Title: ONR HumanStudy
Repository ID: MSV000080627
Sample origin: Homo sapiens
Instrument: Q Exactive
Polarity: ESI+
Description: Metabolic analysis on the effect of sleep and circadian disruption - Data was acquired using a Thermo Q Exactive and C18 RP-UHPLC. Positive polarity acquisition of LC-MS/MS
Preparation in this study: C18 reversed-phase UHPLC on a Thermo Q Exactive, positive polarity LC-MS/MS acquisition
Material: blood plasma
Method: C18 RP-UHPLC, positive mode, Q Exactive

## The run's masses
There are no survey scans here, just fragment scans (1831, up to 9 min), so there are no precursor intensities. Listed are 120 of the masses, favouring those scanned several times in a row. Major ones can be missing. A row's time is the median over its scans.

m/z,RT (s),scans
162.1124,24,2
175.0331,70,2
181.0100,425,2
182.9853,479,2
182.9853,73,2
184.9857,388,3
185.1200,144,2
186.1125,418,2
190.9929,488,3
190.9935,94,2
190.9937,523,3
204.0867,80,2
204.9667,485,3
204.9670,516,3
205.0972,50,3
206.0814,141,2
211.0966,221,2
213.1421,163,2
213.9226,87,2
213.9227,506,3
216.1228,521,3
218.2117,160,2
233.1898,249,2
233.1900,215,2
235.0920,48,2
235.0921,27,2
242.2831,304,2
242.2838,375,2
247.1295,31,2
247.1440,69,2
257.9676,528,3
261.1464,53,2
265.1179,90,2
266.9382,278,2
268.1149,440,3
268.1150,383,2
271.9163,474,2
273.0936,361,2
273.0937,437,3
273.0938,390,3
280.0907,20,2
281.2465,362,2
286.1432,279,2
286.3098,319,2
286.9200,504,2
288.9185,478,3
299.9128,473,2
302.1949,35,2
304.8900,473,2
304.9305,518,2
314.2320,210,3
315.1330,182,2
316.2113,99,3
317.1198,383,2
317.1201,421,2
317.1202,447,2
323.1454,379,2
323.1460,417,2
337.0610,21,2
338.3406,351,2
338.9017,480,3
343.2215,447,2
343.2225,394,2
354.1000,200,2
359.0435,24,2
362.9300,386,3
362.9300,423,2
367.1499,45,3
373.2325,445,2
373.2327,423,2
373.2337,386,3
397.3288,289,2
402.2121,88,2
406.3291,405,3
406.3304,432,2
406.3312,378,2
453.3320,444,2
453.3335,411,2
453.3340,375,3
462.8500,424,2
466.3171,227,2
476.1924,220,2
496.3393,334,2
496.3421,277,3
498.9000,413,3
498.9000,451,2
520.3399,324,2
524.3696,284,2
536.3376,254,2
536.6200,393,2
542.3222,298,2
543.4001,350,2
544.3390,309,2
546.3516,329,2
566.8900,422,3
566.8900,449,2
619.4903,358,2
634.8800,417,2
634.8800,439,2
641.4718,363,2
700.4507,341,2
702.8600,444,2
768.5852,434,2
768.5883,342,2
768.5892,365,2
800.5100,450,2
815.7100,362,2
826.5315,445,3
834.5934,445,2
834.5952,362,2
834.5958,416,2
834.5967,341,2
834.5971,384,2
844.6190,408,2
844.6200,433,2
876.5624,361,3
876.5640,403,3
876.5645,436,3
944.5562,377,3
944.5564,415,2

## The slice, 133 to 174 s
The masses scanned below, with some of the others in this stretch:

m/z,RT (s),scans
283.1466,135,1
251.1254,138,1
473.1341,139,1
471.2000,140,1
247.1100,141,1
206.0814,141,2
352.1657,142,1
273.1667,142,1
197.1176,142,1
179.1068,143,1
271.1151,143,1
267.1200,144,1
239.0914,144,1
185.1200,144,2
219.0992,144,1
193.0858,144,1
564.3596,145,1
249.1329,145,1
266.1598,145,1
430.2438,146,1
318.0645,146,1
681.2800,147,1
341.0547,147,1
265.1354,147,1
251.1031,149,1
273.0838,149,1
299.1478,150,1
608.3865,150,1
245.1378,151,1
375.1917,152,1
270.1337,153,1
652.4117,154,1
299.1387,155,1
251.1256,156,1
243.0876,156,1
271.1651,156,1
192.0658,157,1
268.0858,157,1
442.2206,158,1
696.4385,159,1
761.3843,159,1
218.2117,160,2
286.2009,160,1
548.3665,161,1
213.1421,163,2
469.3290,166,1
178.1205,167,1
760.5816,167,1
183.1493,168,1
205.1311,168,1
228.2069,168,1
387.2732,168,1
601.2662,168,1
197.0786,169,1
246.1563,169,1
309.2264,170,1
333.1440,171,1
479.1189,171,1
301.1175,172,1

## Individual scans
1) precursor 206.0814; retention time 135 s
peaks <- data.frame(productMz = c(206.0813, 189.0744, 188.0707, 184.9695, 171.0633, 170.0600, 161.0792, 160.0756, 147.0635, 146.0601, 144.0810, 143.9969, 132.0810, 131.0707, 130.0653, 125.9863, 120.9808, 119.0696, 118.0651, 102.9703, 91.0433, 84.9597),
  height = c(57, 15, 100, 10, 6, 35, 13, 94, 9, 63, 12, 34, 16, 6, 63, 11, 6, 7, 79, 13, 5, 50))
[M+H]+, C11H11NO3, O=C(O)C(O)Cc1c[nH]c2ccccc12, Indolelactic acid [level 2].
Peaks: m/z 118.0651 C8H8N+ (*c1c[nH]c2ccccc12); m/z 130.0653 C9H8N+ indolylmethyl (quinolinium); m/z 132.0810 C9H10N+ (*Cc1c[nH]c2ccccc12); m/z 144.0810 C10H10N+; m/z 146.0601 C9H8NO+; m/z 160.0756 C10H10NO+; m/z 170.0600 C11H8NO+; m/z 188.0707 C11H10NO2+; m/z 206.0813 precursor

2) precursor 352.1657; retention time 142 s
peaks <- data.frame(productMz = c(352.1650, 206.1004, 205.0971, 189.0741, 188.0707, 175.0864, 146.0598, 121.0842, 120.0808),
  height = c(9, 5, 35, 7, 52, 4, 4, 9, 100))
[M+H]+, C20H21N3O3, NC(Cc1ccccc1)C(=O)NC(Cc1c[nH]c2ccccc12)C(=O)O, H-phe-trp-oh [level 2].
Peaks: m/z 120.0808 C8H10N+ phenylalanine immonium; m/z 146.0598 C9H8NO+; m/z 175.0864 C10H11N2O+; m/z 188.0707 C11H10NO2+ (*C(Cc1c[nH]c2ccccc12)C(=O)O); m/z 205.0971 C11H13N2O2+ (*NC(Cc1c[nH]c2ccccc12)C(=O)O); m/z 352.1650 precursor

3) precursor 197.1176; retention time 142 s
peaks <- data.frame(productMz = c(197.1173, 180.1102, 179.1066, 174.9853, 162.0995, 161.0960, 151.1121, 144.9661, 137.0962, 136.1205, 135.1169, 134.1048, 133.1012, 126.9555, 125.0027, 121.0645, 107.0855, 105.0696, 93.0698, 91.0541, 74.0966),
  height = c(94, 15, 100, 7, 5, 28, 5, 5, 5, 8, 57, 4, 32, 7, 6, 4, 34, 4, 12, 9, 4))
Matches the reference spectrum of Loliolide. Formula C11H16O3, ion [M+H]+, structure CC1(C)CC(O)CC2(C)OC(=O)C=C12.
Peaks: m/z 91.0541 C7H7+; m/z 93.0698 C7H9+; m/z 105.0696 C8H9+; m/z 107.0855 C8H11+; m/z 121.0645 C8H9O+; m/z 133.1012 C10H13+; m/z 135.1169 C10H15+; m/z 137.0962 C9H13O+; m/z 151.1121 C10H15O+; m/z 161.0960 C11H13O+; m/z 179.1066 C11H15O2+; m/z 197.1173 precursor

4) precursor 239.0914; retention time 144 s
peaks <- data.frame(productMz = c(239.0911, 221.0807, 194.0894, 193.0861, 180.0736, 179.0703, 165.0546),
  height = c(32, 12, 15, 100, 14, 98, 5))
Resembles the [M+H-H2O]+ spectrum of 3-hydroxy-4,6-nonadienoic acid (CCC=CC=CC(O)CC(=O)O, m/z 153.0910); the precursor differs by +C3H2O3. (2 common, 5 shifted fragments) Ion formula C12H15O5+. Treat the relationship as a lead only.
Peaks: m/z 165.0546 C9H9O3+; m/z 179.0703 C10H11O3+; m/z 193.0861 C11H13O3+; m/z 221.0807 C12H13O4+; m/z 239.0911 precursor

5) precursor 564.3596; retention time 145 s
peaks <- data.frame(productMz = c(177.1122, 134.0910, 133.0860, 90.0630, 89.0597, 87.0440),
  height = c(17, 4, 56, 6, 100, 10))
Putatively dodecaethylene glycol (C24H50O13, [M+NH4]+): OCCOCCOCCOCCOCCOCCOCCOCCOCCOCCOCCOCCO.
Peaks: m/z 87.0440 C4H7O2+; m/z 89.0597 C4H9O2+ (*CCOCCO); m/z 133.0860 C6H13O3+ (*CCOCCOCCO); m/z 177.1122 C8H17O4+ (*CCOCCOCCOCCO)

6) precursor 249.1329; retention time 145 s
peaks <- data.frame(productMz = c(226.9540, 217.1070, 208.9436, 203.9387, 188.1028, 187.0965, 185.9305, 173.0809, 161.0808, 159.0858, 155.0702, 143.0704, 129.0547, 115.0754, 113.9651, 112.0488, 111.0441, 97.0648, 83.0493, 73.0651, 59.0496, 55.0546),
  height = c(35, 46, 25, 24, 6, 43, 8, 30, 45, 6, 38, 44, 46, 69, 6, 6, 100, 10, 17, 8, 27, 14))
Ion C11H21O6+, likely [M+H]+ of C11H20O6; structure open. Confidence 0.95.
Peaks: m/z 55.0546 C4H7+; m/z 59.0496 C3H7O+; m/z 73.0651 C4H9O+; m/z 83.0493 C5H7O+; m/z 97.0648 C6H9O+; m/z 111.0441 C6H7O2+; m/z 115.0754 C6H11O2+; m/z 129.0547 C6H9O3+; m/z 143.0704 C7H11O3+; m/z 155.0702 C8H11O3+; m/z 161.0808 C7H13O4+; m/z 173.0809 C8H13O4+; m/z 187.0965 C9H15O4+; m/z 217.1070 C10H17O5+
Structure candidates for C11H20O6 [M+H]+, most likely first: 6-O-[2-(2-hydroxyethoxy)ethyl] 1-O-methyl hexanedioate, COC(=O)CCCCC(=O)OCCOCCO (in silico), p=7%; O=C(O)CCCCCC(=O)OCCOCCO (in silico), p=4%; COCCOC(=O)CCCCC(=O)OCCO (in silico), p=3%; none of these, p=86%

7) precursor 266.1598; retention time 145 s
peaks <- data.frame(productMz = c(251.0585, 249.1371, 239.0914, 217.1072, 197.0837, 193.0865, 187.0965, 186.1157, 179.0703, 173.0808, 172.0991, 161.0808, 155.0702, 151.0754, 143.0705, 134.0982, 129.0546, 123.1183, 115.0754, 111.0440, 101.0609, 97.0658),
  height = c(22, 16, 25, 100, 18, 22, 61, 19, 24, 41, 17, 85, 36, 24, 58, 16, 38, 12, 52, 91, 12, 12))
Comes out with scan 6, and together they fit one molecule, C11H20O6, as [M+H]+ there and [M+NH4]+ here. So this ion is probably C11H24NO6+.
Peaks: m/z 111.0440 C6H7O2+; m/z 115.0754 C6H11O2+; m/z 129.0546 C6H9O3+; m/z 143.0705 C7H11O3+; m/z 151.0754 C9H11O2+; m/z 155.0702 C8H11O3+; m/z 161.0808 C7H13O4+; m/z 173.0808 C8H13O4+; m/z 187.0965 C9H15O4+; m/z 217.1072 C10H17O5+
Structure candidates for C11H20O6 [M+NH4]+, most likely first: O=C(O)CCCCCC(=O)OCCOCCO (in silico), p=9%; 6-O-[2-(2-hydroxyethoxy)ethyl] 1-O-methyl hexanedioate, COC(=O)CCCCC(=O)OCCOCCO (in silico), p=4%; COCCOC(=O)CCCCC(=O)OCCO (in silico), p=3%; none of these, p=84%

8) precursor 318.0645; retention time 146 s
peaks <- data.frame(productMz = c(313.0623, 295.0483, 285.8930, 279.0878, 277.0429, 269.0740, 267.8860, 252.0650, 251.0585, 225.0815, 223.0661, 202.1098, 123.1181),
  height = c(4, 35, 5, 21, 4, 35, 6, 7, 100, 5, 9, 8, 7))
Likely metal adduct ion. Confidence 0.72.

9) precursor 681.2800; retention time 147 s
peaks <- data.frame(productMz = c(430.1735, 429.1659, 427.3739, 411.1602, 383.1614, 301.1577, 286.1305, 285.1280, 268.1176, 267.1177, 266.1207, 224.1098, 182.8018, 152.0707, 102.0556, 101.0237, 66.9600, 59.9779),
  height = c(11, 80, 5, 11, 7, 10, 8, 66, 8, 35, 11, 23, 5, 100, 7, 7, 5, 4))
Low-mass fragments fit 102.0556 C4H8NO2+, 101.0237 C4H5O3+. No formula scored well. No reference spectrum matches.

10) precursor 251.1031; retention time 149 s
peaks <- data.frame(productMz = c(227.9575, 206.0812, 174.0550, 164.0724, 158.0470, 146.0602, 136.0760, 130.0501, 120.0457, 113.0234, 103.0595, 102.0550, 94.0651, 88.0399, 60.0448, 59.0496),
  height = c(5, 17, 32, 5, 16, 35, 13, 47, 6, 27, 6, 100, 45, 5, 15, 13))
Tentatively methyl 4-(2-aminophenyl)-2-formamido-4-oxobutanoate, COC(=O)C(CC(=O)c1ccccc1N)NC=O or a related isomer (C12H14N2O4, [M+H]+). Confidence 0.51. Class: Carboxylic acids and derivatives.
Peaks: m/z 59.0496 C3H7O+; m/z 60.0448 C2H6NO+; m/z 88.0399 C3H6NO2+; m/z 94.0651 C6H8N+; m/z 102.0550 C4H8NO2+; m/z 113.0234 C5H5O3+; m/z 130.0501 C5H8NO3+; m/z 136.0760 C8H10NO+; m/z 146.0602 C9H8NO+; m/z 158.0470 C9H6N2O+•; m/z 174.0550 C10H8NO2+; m/z 206.0812 C11H12NO3+
Structure candidates for C12H14N2O4 [M+H]+, most likely first: methyl 4-(2-aminophenyl)-2-formamido-4-oxobutanoate, COC(=O)C(CC(=O)c1ccccc1N)NC=O, p=34%; none of these, p=66%

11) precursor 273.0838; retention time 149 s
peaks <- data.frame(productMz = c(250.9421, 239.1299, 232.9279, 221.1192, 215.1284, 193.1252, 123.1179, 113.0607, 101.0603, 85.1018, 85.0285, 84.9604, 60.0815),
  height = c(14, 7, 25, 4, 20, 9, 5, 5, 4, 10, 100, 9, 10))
Elutes with scan 10, and together they fit one molecule, C12H14N2O4, as [M+H]+ there and [M+Na]+ here. So this ion is probably C12H14N2NaO4+.
Peaks: m/z 60.0815 C3H10N+; m/z 85.0285 C4H5O2+; m/z 101.0603 C5H9O2+; m/z 113.0607 C6H9O2+

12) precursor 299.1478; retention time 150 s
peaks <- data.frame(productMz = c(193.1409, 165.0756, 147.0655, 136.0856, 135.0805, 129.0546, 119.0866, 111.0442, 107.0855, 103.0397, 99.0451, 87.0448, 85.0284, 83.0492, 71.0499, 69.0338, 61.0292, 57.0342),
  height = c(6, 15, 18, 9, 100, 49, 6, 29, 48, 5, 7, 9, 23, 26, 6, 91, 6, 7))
Ion C15H23O6+, likely [M+H]+ of C15H22O6; structure open. Confidence 0.98.
Peaks: m/z 57.0342 C3H5O+; m/z 61.0292 C2H5O2+; m/z 69.0338 C4H5O+; m/z 71.0499 C4H7O+; m/z 83.0492 C5H7O+; m/z 85.0284 C4H5O2+; m/z 87.0448 C4H7O2+; m/z 99.0451 C5H7O2+; m/z 103.0397 C4H7O3+; m/z 107.0855 C8H11+; m/z 111.0442 C6H7O2+; m/z 129.0546 C6H9O3+; m/z 135.0805 C9H11O+; m/z 147.0655 C6H11O4+; m/z 165.0756 C6H13O5+
Structure candidates for C15H22O6 [M+H]+, most likely first: Cc1ccc(C2OCC(O)C(C(O)C(O)CO)O2)cc1C, p=14%; Cc1ccc(C2OC(CO)C(O)C(C(O)CO)O2)cc1C, p=11%; Cc1ccc(C2OCC(O)C(C(O)C(O)CO)O2)c(C)c1, p=5%; none of these, p=70%

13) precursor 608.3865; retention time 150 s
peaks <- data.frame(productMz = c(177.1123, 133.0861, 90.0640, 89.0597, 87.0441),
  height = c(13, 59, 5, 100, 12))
C26H54O14, [M+NH4]+: HO-PEG13-OH or an isomer (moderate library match). OCCOCCOCCOCCOCCOCCOCCOCCOCCOCCOCCOCCOCCO.
Peaks: m/z 87.0441 C4H7O2+; m/z 89.0597 C4H9O2+; m/z 133.0861 C6H13O3+; m/z 177.1123 C8H17O4+

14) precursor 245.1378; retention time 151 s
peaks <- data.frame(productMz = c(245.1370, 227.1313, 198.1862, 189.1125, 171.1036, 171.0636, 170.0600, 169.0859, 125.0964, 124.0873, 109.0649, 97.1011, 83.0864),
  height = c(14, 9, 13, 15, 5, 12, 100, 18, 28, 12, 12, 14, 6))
Best ion formula, uncertain: C12H21O5+.

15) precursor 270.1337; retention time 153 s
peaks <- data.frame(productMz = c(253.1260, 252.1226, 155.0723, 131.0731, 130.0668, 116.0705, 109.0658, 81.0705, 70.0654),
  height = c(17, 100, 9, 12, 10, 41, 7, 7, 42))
Ion C13H20NO5+, likely [M+H]+ of C13H19NO5; structure open. Confidence 0.97.
Peaks: m/z 70.0654 C4H8N+; m/z 81.0705 C6H9+; m/z 109.0658 C7H9O+; m/z 116.0705 C5H10NO2+; m/z 131.0731 C9H9N+•; m/z 252.1226 C13H18NO4+
Structure candidates for C13H19NO5 [M+H]+, most likely first: O=C(O)C1CCCCC1C(=O)N1CCCC1C(=O)O (in silico), p=18%; none of these, p=82%

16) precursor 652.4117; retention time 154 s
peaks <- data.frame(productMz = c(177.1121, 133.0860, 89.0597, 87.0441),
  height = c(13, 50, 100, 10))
Formula C28H58O15, ion [M+NH4]+. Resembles HO-PEG14-OH (OCCOCCOCCOCCOCCOCCOCCOCCOCCOCCOCCOCCOCCOCCO) but not peak for peak; possibly an isomer.
Peaks: m/z 87.0441 C4H7O2+; m/z 89.0597 C4H9O2+; m/z 133.0860 C6H13O3+; m/z 177.1121 C8H17O4+

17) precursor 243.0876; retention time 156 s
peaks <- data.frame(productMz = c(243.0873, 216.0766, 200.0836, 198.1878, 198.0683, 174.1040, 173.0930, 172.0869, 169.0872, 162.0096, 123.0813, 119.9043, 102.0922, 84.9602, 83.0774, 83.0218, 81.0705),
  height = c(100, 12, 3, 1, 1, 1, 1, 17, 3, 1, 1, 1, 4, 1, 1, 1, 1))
Best structure, with high confidence: lumichrome, Cc1cc2nc3[nH]c(=O)[nH]c(=O)c3nc2cc1C (C12H10N4O2, [M+H]+). Confidence 0.92.
Peaks: m/z 172.0869 C10H10N3+; m/z 216.0766 C11H10N3O2+; m/z 243.0873 precursor
Structure candidates for C12H10N4O2 [M+H]+, most likely first: lumichrome, Cc1cc2nc3[nH]c(=O)[nH]c(=O)c3nc2cc1C, p=92%; none of these, p=8%

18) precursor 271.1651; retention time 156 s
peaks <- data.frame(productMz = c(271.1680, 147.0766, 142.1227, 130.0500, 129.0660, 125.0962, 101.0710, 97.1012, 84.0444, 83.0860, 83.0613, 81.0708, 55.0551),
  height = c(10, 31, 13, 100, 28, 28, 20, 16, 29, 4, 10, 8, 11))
Ion C13H23N2O4+, likely [M+H]+ of C13H22N2O4; structure open. Confidence 0.91. Class: Carboxylic acids and derivatives.
Peaks: m/z 55.0551 C4H7+; m/z 81.0708 C6H9+; m/z 83.0613 C4H7N2+; m/z 83.0860 C6H11+; m/z 84.0444 C4H6NO+; m/z 97.1012 C7H13+; m/z 101.0710 C4H9N2O+; m/z 125.0962 C8H13O+; m/z 129.0660 C5H9N2O2+; m/z 130.0500 C5H8NO3+; m/z 142.1227 C8H16NO+; m/z 147.0766 C5H11N2O3+; m/z 271.1680 precursor

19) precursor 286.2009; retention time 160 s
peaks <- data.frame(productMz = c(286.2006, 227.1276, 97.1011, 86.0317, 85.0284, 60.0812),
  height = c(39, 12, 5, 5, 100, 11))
Ion formula C15H28NO4+; adduct and structure open. Confidence 1.00. Class: Fatty Acyls.
Peaks: m/z 60.0812 C3H10N+; m/z 85.0284 C4H5O2+; m/z 97.1011 C7H13+; m/z 227.1276 C12H19O4+; m/z 286.2006 precursor

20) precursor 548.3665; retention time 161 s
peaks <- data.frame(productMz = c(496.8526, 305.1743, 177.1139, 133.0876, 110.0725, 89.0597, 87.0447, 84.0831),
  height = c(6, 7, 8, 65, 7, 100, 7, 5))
Ion formula C24H54NO12+; adduct and structure open. Confidence 0.97.
Peaks: m/z 87.0447 C4H7O2+; m/z 89.0597 C4H9O2+

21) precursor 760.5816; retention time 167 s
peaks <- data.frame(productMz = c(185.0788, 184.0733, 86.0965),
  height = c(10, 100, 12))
PC 34:1, C42H82NO8P, [M+H]+; phosphatidylcholine by its class-specific fragments.
Peaks: m/z 86.0965 C5H12N+; m/z 184.0733 C5H15NO4P+

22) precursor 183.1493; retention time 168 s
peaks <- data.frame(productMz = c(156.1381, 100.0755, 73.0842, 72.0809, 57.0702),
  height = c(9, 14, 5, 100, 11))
Ion C10H19N2O+, likely [M+H]+ of C10H18N2O; structure open. Confidence 0.97.
Peaks: m/z 57.0702 C4H9+; m/z 72.0809 C4H10N+; m/z 100.0755 C5H10NO+; m/z 156.1381 C9H18NO+

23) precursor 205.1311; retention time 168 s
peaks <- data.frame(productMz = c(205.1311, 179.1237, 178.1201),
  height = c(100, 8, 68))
Elutes with scan 22, and the two masses fit one molecule, C10H18N2O, as [M+H]+ there and [M+Na]+ here. So this ion is probably C10H18N2NaO+.
Peaks: m/z 178.1201 C9H17NNaO+; m/z 205.1311 precursor

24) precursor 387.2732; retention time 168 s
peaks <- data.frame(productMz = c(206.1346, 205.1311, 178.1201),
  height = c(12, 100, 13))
Comes out with scan 22, and the two masses fit one molecule, C10H18N2O, as [M+H]+ there and [2M+Na]+ here. So this ion is probably C20H36N4NaO2+.
Peaks: m/z 178.1201 C9H17NNaO+; m/z 205.1311 C10H18N2NaO+

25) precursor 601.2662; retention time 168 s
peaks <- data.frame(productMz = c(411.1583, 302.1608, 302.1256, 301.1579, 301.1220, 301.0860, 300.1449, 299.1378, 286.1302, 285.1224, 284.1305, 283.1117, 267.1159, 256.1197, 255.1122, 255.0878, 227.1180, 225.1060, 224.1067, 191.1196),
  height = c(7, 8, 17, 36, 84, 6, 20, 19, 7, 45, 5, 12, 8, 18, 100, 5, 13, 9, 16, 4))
Ion C33H37N4O7+, likely [M+H]+ of C33H36N4O7; structure open. Confidence 0.97.
Peaks: m/z 224.1067 C15H14NO+; m/z 227.1180 C14H15N2O+; m/z 255.1122 C15H15N2O2+; m/z 256.1197 C15H16N2O2+•; m/z 267.1159 C21H15+; m/z 283.1117 C21H15O+; m/z 285.1224 C16H17N2O3+; m/z 286.1302 C13H20NO6+; m/z 299.1378 C17H19N2O3+; m/z 300.1449 C14H22NO6+; m/z 301.0860 C20H13O3+; m/z 301.1220 C21H17O2+; m/z 301.1579 C22H21O+; m/z 411.1583 C27H23O4+

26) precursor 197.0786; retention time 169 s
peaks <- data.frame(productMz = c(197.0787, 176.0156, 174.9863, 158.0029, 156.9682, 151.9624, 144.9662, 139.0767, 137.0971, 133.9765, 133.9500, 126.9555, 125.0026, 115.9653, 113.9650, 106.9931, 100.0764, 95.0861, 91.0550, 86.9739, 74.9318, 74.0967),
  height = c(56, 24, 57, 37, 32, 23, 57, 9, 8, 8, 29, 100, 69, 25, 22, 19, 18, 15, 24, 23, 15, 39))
Best ion formula, uncertain: C8H14NaO4+. This spectrum alone may not be enough to confirm it. Some main peaks are unassigned, so the spectrum may be mixed.

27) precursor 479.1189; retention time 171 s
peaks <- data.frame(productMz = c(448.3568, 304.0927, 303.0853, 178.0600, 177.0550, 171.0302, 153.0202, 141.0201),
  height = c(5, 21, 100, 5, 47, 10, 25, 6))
Ion formula C22H23O12+; adduct and structure open. Confidence 1.00.
Peaks: m/z 177.0550 C10H9O3+; m/z 303.0853 C16H15O6+; m/z 304.0927 C16H16O6+•

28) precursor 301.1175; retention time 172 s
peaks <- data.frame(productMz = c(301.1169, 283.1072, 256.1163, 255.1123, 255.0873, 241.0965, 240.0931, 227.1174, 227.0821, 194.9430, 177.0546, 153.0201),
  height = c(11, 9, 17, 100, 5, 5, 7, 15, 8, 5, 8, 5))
Ion formula C16H17N2O4+; adduct and structure open. Confidence 0.96.
Peaks: m/z 177.0546 C10H9O3+; m/z 227.0821 C13H11N2O2+; m/z 227.1174 C14H15N2O+; m/z 241.0965 C14H13N2O2+; m/z 255.1123 C15H15N2O2+; m/z 283.1072 C16H15N2O3+; m/z 301.1169 precursor

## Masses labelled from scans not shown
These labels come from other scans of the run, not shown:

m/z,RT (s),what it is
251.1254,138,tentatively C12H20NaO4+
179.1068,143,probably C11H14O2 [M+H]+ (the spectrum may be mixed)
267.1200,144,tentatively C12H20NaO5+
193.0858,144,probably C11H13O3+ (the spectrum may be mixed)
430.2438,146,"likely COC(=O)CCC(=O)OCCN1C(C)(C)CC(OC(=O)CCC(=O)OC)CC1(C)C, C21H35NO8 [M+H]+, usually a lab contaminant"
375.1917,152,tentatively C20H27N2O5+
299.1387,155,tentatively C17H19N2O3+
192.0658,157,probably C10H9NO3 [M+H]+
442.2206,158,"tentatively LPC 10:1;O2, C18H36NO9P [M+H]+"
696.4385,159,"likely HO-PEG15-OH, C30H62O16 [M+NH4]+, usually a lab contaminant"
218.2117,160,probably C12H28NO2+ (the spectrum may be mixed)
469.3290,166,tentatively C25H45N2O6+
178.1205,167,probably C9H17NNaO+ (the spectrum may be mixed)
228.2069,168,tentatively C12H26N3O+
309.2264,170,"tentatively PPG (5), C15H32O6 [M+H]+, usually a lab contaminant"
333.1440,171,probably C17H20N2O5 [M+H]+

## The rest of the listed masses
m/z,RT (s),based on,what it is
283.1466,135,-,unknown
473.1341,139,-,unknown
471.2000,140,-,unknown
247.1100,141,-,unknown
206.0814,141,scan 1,"putatively Indolelactic acid, C11H11NO3 [M+H]+"
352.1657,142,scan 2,"putatively H-phe-trp-oh, C20H21N3O3 [M+H]+"
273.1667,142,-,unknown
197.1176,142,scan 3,"putatively Loliolide, C11H16O3 [M+H]+"
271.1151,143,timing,probably [M+Na]+ of the molecule that gives 249.1329 (C11H20O6)
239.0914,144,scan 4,C12H15O5+
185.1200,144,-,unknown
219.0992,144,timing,probably [M+Na]+ of the molecule that gives 197.1176 (putatively Loliolide)
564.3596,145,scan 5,"putatively dodecaethylene glycol, C24H50O13 [M+NH4]+, usually a lab contaminant"
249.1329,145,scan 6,probably C11H20O6 [M+H]+
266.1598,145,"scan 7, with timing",probably [M+NH4]+ of the molecule that gives 249.1329 (C11H20O6)
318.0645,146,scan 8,probably a metal adduct ion
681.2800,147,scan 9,unknown
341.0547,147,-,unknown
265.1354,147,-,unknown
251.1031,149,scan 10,"tentatively methyl 4-(2-aminophenyl)-2-formamido-4-oxobutanoate or an isomer, C12H14N2O4 [M+H]+"
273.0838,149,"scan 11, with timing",probably [M+Na]+ of the molecule that gives 251.1031 (C12H14N2O4)
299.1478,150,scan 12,probably C15H22O6 [M+H]+
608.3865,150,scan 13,"tentatively HO-PEG13-OH or an isomer, C26H54O14 [M+NH4]+, usually a lab contaminant"
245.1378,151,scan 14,tentatively C12H21O5+
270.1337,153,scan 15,probably C13H19NO5 [M+H]+
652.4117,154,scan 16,"tentatively HO-PEG14-OH or an isomer, C28H58O15 [M+NH4]+, usually a lab contaminant"
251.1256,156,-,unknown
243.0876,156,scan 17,"lumichrome, C12H10N4O2 [M+H]+"
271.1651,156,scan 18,probably C13H22N2O4 [M+H]+
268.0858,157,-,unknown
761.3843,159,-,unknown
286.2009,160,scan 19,C15H28NO4+
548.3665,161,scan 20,C24H54NO12+
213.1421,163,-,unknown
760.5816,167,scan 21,"PC 34:1, C42H82NO8P [M+H]+"
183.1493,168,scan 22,probably C10H18N2O [M+H]+
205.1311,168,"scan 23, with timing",probably [M+Na]+ of the molecule that gives 183.1493 (C10H18N2O)
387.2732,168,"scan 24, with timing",probably [2M+Na]+ of the molecule that gives 183.1493 (C10H18N2O)
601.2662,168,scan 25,probably C33H36N4O7 [M+H]+
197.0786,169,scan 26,tentatively C8H14NaO4+ (the spectrum may be mixed)
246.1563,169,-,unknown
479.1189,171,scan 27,C22H23O12+
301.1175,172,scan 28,C16H17N2O4+

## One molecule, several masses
- At 142 s, 2 masses probably come from one molecule, putatively Loliolide (C11H16O3): 197.1176 [M+H]+ and 219.0992 [M+Na]+.
- At 145 s, 3 masses probably come from one molecule, C11H20O6: 249.1329 [M+H]+, 271.1151 [M+Na]+ and 266.1598 [M+NH4]+.
- At 149 s, 2 masses probably come from one molecule, tentatively methyl 4-(2-aminophenyl)-2-formamido-4-oxobutanoate or an isomer (C12H14N2O4): 251.1031 [M+H]+ and 273.0838 [M+Na]+.
- At 168 s, 3 masses probably come from one molecule, C10H18N2O: 183.1493 [M+H]+, 205.1311 [M+Na]+ and 387.2732 [2M+Na]+.